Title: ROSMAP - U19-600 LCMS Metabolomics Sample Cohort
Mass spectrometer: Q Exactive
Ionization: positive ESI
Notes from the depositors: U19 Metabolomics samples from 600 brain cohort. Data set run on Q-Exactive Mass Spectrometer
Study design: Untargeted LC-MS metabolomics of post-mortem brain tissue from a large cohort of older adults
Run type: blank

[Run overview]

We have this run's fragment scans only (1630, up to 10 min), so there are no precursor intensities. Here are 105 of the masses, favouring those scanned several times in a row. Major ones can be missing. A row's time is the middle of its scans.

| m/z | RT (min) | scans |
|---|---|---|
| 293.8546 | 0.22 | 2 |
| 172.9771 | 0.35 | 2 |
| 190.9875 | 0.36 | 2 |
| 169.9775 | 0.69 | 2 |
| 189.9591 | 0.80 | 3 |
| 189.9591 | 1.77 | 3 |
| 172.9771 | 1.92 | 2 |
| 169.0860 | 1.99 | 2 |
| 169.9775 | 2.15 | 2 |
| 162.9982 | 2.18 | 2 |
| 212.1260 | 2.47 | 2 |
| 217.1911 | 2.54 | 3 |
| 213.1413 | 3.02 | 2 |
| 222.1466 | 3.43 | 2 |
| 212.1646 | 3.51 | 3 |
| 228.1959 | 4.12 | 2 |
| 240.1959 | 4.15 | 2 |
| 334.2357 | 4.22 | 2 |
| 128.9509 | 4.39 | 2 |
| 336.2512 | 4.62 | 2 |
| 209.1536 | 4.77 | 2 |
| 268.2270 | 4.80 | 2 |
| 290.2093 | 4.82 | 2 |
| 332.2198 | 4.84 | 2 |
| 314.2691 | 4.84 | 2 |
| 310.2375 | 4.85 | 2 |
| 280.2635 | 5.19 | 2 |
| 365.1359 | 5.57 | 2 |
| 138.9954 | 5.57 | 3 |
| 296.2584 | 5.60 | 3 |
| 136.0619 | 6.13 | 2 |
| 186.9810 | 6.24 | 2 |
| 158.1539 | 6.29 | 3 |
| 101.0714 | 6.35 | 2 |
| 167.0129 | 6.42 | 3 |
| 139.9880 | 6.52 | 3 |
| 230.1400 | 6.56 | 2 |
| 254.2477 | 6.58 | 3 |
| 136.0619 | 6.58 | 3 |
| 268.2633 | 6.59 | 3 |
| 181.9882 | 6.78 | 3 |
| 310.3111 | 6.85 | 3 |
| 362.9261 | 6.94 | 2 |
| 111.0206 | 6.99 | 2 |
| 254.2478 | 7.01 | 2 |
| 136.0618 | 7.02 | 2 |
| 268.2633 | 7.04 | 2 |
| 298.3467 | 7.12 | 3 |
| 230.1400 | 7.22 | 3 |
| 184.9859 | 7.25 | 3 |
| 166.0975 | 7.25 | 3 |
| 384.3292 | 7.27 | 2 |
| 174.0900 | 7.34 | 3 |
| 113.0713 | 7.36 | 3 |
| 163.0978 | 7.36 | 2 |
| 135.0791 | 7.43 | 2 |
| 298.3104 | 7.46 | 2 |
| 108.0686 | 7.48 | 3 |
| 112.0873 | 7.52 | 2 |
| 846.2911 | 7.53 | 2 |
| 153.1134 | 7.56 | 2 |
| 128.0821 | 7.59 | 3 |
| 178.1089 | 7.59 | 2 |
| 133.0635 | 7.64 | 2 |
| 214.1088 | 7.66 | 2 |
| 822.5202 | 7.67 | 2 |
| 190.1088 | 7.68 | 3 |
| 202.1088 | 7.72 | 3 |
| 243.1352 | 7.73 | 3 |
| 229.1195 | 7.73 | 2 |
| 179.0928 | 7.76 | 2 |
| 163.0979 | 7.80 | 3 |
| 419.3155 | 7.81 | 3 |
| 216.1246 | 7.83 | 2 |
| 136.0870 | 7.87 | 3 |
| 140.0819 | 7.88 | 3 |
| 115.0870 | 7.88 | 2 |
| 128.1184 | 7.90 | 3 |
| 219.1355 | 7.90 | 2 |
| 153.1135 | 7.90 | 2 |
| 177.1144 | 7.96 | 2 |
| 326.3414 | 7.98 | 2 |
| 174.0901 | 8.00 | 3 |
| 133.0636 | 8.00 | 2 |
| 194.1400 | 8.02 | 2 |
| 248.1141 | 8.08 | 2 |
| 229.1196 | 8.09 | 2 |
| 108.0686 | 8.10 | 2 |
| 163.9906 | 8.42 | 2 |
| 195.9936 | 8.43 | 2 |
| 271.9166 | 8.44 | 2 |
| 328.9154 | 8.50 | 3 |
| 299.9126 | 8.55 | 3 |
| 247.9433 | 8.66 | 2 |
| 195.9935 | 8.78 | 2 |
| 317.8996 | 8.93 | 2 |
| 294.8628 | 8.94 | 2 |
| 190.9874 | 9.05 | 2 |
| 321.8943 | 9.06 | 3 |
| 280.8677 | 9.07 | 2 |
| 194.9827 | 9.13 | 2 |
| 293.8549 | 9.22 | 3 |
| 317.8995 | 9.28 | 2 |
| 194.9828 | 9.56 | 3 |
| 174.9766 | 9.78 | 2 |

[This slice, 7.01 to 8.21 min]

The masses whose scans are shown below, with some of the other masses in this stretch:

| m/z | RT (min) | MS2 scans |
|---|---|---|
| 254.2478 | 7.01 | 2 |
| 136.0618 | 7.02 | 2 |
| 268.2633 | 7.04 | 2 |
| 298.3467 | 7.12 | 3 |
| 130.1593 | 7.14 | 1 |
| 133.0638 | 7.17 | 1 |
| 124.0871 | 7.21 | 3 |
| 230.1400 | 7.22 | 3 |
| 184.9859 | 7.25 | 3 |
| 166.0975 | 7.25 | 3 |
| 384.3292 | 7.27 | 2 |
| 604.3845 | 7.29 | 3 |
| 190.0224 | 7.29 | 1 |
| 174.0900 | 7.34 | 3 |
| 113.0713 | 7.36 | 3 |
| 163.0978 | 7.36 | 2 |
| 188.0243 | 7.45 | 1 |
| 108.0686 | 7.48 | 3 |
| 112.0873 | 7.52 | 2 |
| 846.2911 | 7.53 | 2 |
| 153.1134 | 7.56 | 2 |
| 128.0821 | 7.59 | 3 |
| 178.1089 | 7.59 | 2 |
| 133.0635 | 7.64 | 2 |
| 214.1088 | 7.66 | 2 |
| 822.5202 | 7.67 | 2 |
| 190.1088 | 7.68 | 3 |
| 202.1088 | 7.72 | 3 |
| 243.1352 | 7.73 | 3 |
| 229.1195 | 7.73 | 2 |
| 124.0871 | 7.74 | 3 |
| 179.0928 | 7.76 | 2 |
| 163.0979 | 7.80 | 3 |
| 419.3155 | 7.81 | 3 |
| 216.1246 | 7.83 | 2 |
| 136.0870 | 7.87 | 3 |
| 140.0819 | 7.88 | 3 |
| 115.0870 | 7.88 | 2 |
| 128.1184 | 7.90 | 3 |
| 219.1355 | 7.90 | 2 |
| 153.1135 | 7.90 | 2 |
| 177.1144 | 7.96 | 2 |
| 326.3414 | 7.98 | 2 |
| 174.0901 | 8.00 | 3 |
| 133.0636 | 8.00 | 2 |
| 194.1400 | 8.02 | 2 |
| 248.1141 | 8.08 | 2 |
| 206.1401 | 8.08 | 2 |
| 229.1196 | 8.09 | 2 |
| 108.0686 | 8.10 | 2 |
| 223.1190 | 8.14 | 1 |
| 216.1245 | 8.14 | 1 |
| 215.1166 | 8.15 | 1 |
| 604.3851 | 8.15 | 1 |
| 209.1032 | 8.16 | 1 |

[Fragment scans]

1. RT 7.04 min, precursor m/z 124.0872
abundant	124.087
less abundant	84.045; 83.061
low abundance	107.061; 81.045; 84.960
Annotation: Composition C6H10N3+; not identified further.

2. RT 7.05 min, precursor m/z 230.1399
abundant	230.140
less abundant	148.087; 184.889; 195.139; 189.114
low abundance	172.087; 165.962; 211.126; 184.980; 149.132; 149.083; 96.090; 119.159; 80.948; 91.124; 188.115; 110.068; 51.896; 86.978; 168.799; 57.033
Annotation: Composition C12H16N5+; not identified further. This scan alone may not settle the call.

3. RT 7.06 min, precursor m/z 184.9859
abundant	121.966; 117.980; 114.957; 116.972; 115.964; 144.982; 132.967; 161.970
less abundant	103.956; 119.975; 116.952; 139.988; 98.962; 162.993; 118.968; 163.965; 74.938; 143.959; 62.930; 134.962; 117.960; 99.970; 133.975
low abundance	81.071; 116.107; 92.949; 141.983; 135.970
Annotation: Likely inorganic or metal-containing ion. (p = 0.80)

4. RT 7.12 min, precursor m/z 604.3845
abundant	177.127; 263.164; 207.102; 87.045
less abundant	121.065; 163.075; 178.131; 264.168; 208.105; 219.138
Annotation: Likely Cc1cc(CCC(=O)OCCOCCOCCOC(=O)CCc2cc(C)c(O)c(C(C)(C)C)c2)cc(C(C)(C)C)c1O (C34H50O8, [M+NH4]+). (p = 0.85).
Annotated peaks:
  m/z 263.164 C16H23O3+ (*CCOC(=O)CCc1cc(C)c(O)c(C(C)(C)C)c1)
  m/z 219.138 C14H19O2+ (*C(=O)CCc1cc(C)c(O)c(C(C)(C)C)c1)
  m/z 207.102 C12H15O3+
  m/z 177.127 C12H17O+ (*Cc1cc(C)c(O)c(C(C)(C)C)c1)
  m/z 163.075 C10H11O2+
  m/z 121.065 C8H9O+
  m/z 87.045 C4H7O2+
Chance of each structure for C34H50O8 [M+NH4]+:
  Cc1cc(CCC(=O)OCCOCCOCCOC(=O)CCc2cc(C)c(O)c(C(C)(C)C)c2)cc(C(C)(C)C)c1O (85%)
  other (15%)

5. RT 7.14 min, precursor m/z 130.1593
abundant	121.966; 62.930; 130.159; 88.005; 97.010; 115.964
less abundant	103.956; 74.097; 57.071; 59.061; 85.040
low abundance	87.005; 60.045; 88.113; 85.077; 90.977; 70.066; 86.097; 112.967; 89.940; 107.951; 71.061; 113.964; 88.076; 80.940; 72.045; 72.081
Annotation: Composition C8H20N+; not identified further. Much of the strong signal is not assigned to this ion.

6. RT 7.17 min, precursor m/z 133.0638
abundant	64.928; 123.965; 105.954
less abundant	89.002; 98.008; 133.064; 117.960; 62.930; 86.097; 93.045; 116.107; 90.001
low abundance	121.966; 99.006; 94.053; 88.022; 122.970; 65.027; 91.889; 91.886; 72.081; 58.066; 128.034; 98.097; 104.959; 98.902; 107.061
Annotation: No confident formula. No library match.

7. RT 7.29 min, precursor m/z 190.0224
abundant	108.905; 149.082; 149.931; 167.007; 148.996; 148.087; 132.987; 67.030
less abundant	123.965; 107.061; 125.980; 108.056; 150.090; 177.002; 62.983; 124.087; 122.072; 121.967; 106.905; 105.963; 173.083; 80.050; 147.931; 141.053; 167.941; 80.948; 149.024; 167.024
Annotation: No confident formula. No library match.

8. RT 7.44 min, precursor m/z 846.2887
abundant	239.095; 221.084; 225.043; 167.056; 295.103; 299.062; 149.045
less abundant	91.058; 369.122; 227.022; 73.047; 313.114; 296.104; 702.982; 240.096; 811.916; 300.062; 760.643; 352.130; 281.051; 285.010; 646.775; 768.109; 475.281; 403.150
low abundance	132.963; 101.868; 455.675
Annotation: Likely siloxane background ion. (p = 0.95)

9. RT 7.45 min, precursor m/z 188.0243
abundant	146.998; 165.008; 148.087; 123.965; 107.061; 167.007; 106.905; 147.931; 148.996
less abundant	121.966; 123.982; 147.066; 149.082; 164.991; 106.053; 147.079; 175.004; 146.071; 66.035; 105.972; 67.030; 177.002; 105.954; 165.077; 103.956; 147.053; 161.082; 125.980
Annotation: Probably not a sample metabolite as such: iron adduct ion, FeC5H12N2O2+. (p = 0.65)

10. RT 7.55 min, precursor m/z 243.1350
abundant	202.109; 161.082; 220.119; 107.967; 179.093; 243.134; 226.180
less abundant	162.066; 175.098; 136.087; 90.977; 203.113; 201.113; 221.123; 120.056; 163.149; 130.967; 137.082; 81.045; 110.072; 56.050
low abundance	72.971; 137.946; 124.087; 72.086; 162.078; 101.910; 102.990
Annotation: Composition C12H15N6+; not identified further. This ion alone may not settle the call. (p = 0.97).
Annotated peaks:
  m/z 243.134 C12H15N6+ precursor
  m/z 202.109 C10H12N5+ loss of C2H3N
  m/z 201.113 C11H13N4+ loss of CH2N2
  m/z 175.098 C9H11N4+ loss of C3H4N2
  m/z 162.078 C7H8N5+ loss of C5H7N
  m/z 162.066 C6H6N6+•
  m/z 161.082 C8H9N4+ loss of C4H6N2
  m/z 137.082 C6H9N4+ loss of C6H6N2
  m/z 136.087 C7H10N3+ loss of C5H5N3
  m/z 124.087 C6H10N3+ loss of C6H5N3
  m/z 120.056 C6H6N3+ loss of C6H9N3
  m/z 110.072 C5H8N3+ loss of C7H7N3
  m/z 81.045 C4H5N2+ loss of C8H10N4
  m/z 56.050 C3H6N+ loss of C9H9N5

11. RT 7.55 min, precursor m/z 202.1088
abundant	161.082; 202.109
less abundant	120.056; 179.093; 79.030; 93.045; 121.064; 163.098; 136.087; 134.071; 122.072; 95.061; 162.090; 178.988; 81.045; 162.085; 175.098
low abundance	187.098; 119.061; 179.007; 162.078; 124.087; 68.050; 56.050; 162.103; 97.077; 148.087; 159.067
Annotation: Composition C10H12N5+; not identified further. (p = 0.99).
Annotated peaks:
  m/z 202.109 C10H12N5+ precursor
  m/z 175.098 C9H11N4+ loss of HCN
  m/z 163.098 C8H11N4+ loss of C2HN
  m/z 161.082 C8H9N4+ loss of C2H3N
  m/z 136.087 C7H10N3+ loss of C3H2N2
  m/z 134.071 C7H8N3+ loss of C3H4N2
  m/z 122.072 C6H8N3+ loss of C4H4N2
  m/z 120.056 C6H6N3+ loss of C4H6N2
  m/z 95.061 C5H7N2+ loss of C5H5N3
  m/z 93.045 C5H5N2+ loss of C5H7N3
  m/z 81.045 C4H5N2+ loss of C6H7N3
  m/z 79.030 C4H3N2+ loss of C6H9N3

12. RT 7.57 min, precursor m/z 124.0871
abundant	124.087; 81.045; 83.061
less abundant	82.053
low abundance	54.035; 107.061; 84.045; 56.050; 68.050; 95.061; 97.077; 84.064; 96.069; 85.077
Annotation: Composition C6H10N3+; not identified further. (p = 1.00).
Annotated peaks:
  m/z 124.087 C6H10N3+ precursor
  m/z 107.061 C6H7N2+ loss of NH3
  m/z 97.077 C5H9N2+ loss of HCN
  m/z 95.061 C5H7N2+ loss of CH3N
  m/z 83.061 C4H7N2+ loss of C2H3N
  m/z 81.045 C4H5N2+ loss of C2H5N
  m/z 68.050 C4H6N+ loss of C2H4N2
  m/z 56.050 C3H6N+ loss of C3H4N2
  m/z 54.035 C3H4N+ loss of C3H6N2

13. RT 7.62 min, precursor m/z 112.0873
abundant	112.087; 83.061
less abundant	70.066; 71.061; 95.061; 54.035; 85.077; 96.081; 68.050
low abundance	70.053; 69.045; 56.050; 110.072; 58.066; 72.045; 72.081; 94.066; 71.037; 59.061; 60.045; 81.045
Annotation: Ion C5H10N3+, likely [M+H]+ of C5H9N3; structure open. (p = 0.93).
Annotated peaks:
  m/z 112.087 C5H10N3+ precursor
  m/z 95.061 C5H7N2+ loss of NH3
  m/z 85.077 C4H9N2+ loss of HCN
  m/z 83.061 C4H7N2+ loss of CH3N
  m/z 71.061 C3H7N2+ loss of C2H3N
  m/z 70.066 C4H8N+ loss of CH2N2
  m/z 69.045 C3H5N2+ loss of C2H5N
  m/z 68.050 C4H6N+ loss of CH4N2
  m/z 56.050 C3H6N+ loss of C2H4N2
  m/z 54.035 C3H4N+ loss of C2H6N2

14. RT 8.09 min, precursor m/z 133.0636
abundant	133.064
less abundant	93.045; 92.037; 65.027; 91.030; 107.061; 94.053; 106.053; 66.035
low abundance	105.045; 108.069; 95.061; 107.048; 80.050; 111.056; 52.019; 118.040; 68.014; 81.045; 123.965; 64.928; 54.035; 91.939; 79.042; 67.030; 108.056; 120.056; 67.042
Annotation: Mass differences fit HCN to 106.053. No confident formula. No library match.

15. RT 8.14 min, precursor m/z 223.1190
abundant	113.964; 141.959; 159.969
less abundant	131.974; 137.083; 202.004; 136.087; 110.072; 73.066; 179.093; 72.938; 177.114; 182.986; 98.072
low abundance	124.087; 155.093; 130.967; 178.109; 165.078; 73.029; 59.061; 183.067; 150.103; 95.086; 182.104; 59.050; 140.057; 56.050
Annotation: No confident formula. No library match.

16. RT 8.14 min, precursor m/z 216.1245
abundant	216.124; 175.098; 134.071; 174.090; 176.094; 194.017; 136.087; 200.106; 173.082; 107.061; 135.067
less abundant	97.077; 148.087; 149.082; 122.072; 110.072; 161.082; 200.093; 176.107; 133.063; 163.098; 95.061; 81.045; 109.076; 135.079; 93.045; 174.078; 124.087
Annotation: Ion formula probably C11H14N5+. This scan alone may not settle the call. (p = 0.89).
Annotated peaks:
  m/z 216.124 C11H14N5+ precursor
  m/z 200.106 C11H12N4+•
  m/z 200.093 C10H10N5+ loss of CH4
  m/z 176.107 C9H12N4+•
  m/z 176.094 C8H10N5+ loss of C3H4
  m/z 175.098 C9H11N4+ loss of C2H3N
  m/z 174.090 C9H10N4+•
  m/z 174.078 C8H8N5+ loss of C3H6
  m/z 173.082 C9H9N4+ loss of C2H5N
  m/z 163.098 C8H11N4+ loss of C3H3N
  m/z 161.082 C8H9N4+ loss of C3H5N
  m/z 149.082 C7H9N4+ loss of C4H5N
  m/z 148.087 C8H10N3+ loss of C3H4N2
  m/z 136.087 C7H10N3+ loss of C4H4N2
  m/z 135.079 C7H9N3+•
  m/z 135.067 C6H7N4+ loss of C5H7N
  m/z 134.071 C7H8N3+ loss of C4H6N2
  m/z 133.063 C7H7N3+•
  m/z 124.087 C6H10N3+ loss of C5H4N2
  m/z 122.072 C6H8N3+ loss of C5H6N2
  m/z 110.072 C5H8N3+ loss of C6H6N2
  m/z 109.076 C6H9N2+ loss of C5H5N3
  m/z 107.061 C6H7N2+ loss of C5H7N3
  m/z 97.077 C5H9N2+ loss of C6H5N3
  m/z 95.061 C5H7N2+ loss of C6H7N3
  m/z 93.045 C5H5N2+ loss of C6H9N3
  m/z 81.045 C4H5N2+ loss of C7H9N3

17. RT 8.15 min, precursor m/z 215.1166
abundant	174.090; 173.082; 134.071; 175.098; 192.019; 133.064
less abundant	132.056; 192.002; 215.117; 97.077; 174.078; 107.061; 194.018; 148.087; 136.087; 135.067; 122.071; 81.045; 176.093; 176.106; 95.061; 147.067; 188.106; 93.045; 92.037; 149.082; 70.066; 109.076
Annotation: Mass differences fit HCN to 188.106. No confident formula. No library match.

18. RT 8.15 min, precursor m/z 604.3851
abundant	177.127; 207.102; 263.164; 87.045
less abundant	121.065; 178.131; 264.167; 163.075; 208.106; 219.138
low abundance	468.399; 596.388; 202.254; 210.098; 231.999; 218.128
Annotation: Likely Cc1cc(CCC(=O)OCCOCCOCCOC(=O)CCc2cc(C)c(O)c(C(C)(C)C)c2)cc(C(C)(C)C)c1O (C34H50O8, [M+NH4]+). (p = 0.85).
Annotated peaks:
  m/z 263.164 C16H23O3+ (*CCOC(=O)CCc1cc(C)c(O)c(C(C)(C)C)c1)
  m/z 219.138 C14H19O2+ (*C(=O)CCc1cc(C)c(O)c(C(C)(C)C)c1)
  m/z 207.102 C12H15O3+
  m/z 177.127 C12H17O+ (*Cc1cc(C)c(O)c(C(C)(C)C)c1)
  m/z 163.075 C10H11O2+
  m/z 121.065 C8H9O+
  m/z 87.045 C4H7O2+
Chance of each structure for C34H50O8 [M+NH4]+:
  Cc1cc(CCC(=O)OCCOCCOCCOC(=O)CCc2cc(C)c(O)c(C(C)(C)C)c2)cc(C(C)(C)C)c1O (85%)
  other (15%)

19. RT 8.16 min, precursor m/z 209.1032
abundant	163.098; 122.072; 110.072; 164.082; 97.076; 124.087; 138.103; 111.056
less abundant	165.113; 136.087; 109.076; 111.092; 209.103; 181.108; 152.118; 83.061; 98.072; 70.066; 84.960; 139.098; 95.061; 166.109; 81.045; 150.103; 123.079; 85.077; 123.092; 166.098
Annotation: Ion formula probably C9H13N4O2+. (p = 0.79).
Annotated peaks:
  m/z 209.103 C9H13N4O2+ precursor
  m/z 181.108 C8H13N4O+ loss of CO
  m/z 166.098 C8H12N3O+ loss of HNCO
  m/z 165.113 C8H13N4+ loss of CO2
  m/z 164.082 C8H10N3O+ loss of CH3NO
  m/z 163.098 C8H11N4+ loss of CH2O2
  m/z 150.103 C8H12N3+ loss of CHNO2
  m/z 139.098 C6H11N4+ loss of C3H2O2
  m/z 138.103 C7H12N3+ loss of C2HNO2
  m/z 136.087 C7H10N3+ loss of C2H3NO2
  m/z 124.087 C6H10N3+ loss of C3H3NO2
  m/z 123.092 C7H11N2+ loss of C2H2N2O2
  m/z 123.079 C6H9N3+•
  m/z 122.072 C6H8N3+ loss of C3H5NO2
  m/z 111.092 C6H11N2+ loss of C3H2N2O2
  m/z 111.056 C5H7N2O+ loss of C4H6N2O
  m/z 110.072 C5H8N3+ loss of C4H5NO2
  m/z 109.076 C6H9N2+ loss of C3H4N2O2
  m/z 98.072 C4H8N3+ loss of C5H5NO2
  m/z 97.076 C5H9N2+ loss of C4H4N2O2
  m/z 95.061 C5H7N2+ loss of C4H6N2O2
  m/z 85.077 C4H9N2+ loss of C5H4N2O2
  m/z 83.061 C4H7N2+ loss of C5H6N2O2
  m/z 81.045 C4H5N2+ loss of C5H8N2O2
  m/z 70.066 C4H8N+ loss of C5H5N3O2

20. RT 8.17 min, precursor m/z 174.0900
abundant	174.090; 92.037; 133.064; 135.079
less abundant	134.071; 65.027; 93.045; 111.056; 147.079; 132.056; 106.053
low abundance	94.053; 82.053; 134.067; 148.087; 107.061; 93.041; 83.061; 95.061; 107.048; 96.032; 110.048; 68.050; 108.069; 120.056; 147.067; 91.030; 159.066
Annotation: Mass differences fit HCN to 147.079. No confident formula. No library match.

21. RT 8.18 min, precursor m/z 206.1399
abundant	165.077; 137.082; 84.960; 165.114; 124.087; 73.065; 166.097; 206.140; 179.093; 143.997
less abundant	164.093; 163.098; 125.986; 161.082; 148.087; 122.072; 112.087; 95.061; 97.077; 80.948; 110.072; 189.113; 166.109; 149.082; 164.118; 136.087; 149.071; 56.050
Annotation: Ion formula probably C10H16N5+. This scan alone may not settle the call. (p = 0.86).
Annotated peaks:
  m/z 206.140 C10H16N5+ precursor
  m/z 189.113 C10H13N4+ loss of NH3
  m/z 166.109 C7H12N5+ loss of C3H4
  m/z 165.114 C8H13N4+ loss of C2H3N
  m/z 164.118 C9H14N3+ loss of CH2N2
  m/z 164.093 C7H10N5+ loss of C3H6
  m/z 163.098 C8H11N4+ loss of C2H5N
  m/z 161.082 C8H9N4+ loss of C2H7N
  m/z 149.082 C7H9N4+ loss of C3H7N
  m/z 148.087 C8H10N3+ loss of C2H6N2
  m/z 137.082 C6H9N4+ loss of C4H7N
  m/z 136.087 C7H10N3+ loss of C3H6N2
  m/z 124.087 C6H10N3+ loss of C4H6N2
  m/z 122.072 C6H8N3+ loss of C4H8N2
  m/z 112.087 C5H10N3+ loss of C5H6N2
  m/z 110.072 C5H8N3+ loss of C5H8N2
  m/z 97.077 C5H9N2+ loss of C5H7N3
  m/z 95.061 C5H7N2+ loss of C5H9N3
  m/z 56.050 C3H6N+ loss of C7H10N4

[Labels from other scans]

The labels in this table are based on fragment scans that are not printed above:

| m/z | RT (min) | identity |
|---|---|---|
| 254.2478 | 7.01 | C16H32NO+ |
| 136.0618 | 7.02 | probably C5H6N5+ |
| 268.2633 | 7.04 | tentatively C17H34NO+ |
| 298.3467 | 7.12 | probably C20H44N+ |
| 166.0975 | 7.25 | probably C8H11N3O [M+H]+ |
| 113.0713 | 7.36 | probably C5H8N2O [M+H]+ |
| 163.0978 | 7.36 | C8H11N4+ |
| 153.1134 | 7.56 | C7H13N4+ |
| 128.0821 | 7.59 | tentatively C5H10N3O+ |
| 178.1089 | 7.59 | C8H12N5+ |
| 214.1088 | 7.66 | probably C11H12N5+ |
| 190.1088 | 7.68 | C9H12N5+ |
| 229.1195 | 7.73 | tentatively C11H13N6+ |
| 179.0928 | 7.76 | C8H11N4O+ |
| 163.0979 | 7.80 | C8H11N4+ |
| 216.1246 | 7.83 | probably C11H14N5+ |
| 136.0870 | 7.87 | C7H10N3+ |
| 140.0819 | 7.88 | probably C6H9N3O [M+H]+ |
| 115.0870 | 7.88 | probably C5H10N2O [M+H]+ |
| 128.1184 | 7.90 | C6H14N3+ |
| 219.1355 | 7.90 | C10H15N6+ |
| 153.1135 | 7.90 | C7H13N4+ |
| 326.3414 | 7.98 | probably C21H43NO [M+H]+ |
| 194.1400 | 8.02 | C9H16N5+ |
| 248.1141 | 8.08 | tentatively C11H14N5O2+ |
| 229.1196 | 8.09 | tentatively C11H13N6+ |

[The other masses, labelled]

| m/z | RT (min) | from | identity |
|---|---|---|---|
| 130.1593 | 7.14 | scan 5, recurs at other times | probably C8H20N+ (the spectrum may be mixed) (perhaps background, or a peak's tail) |
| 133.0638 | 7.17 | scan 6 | unknown |
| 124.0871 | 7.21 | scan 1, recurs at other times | probably C6H10N3+ (perhaps background, or a peak's tail) |
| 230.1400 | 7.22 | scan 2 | probably C12H16N5+ |
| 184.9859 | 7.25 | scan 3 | probably an inorganic or metal-containing ion |
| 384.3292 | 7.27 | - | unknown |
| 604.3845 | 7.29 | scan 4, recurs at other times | likely Cc1cc(CCC(=O)OCCOCCOCCOC(=O)CCc2cc(C)c(O)c(C(C)(C)C)c2)cc(C(C)(C)C)c1O, C34H50O8 [M+NH4]+, usually a lab contaminant (perhaps background, or a peak's tail) |
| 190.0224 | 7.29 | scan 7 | unknown |
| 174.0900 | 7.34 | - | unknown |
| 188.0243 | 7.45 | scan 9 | probably an iron adduct ion |
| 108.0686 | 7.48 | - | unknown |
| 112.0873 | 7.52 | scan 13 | probably C5H9N3 [M+H]+ |
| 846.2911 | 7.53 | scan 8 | probably a siloxane background ion |
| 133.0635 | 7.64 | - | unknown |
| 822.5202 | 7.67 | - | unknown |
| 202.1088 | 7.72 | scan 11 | C10H12N5+ |
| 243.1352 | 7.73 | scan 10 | probably C12H15N6+ |
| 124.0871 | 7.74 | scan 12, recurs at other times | C6H10N3+ (perhaps background, or a peak's tail) |
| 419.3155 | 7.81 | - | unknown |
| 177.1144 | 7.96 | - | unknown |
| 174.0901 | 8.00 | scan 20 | unknown |
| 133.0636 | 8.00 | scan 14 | unknown |
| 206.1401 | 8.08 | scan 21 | tentatively C10H16N5+ |
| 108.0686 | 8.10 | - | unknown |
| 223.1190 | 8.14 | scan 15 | unknown |
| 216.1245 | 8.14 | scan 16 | tentatively C11H14N5+ |
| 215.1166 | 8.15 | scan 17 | unknown |
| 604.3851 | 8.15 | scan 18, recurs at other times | likely Cc1cc(CCC(=O)OCCOCCOCCOC(=O)CCc2cc(C)c(O)c(C(C)(C)C)c2)cc(C(C)(C)C)c1O, C34H50O8 [M+NH4]+, usually a lab contaminant (perhaps background, or a peak's tail) |
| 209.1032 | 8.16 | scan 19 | tentatively C9H13N4O2+ |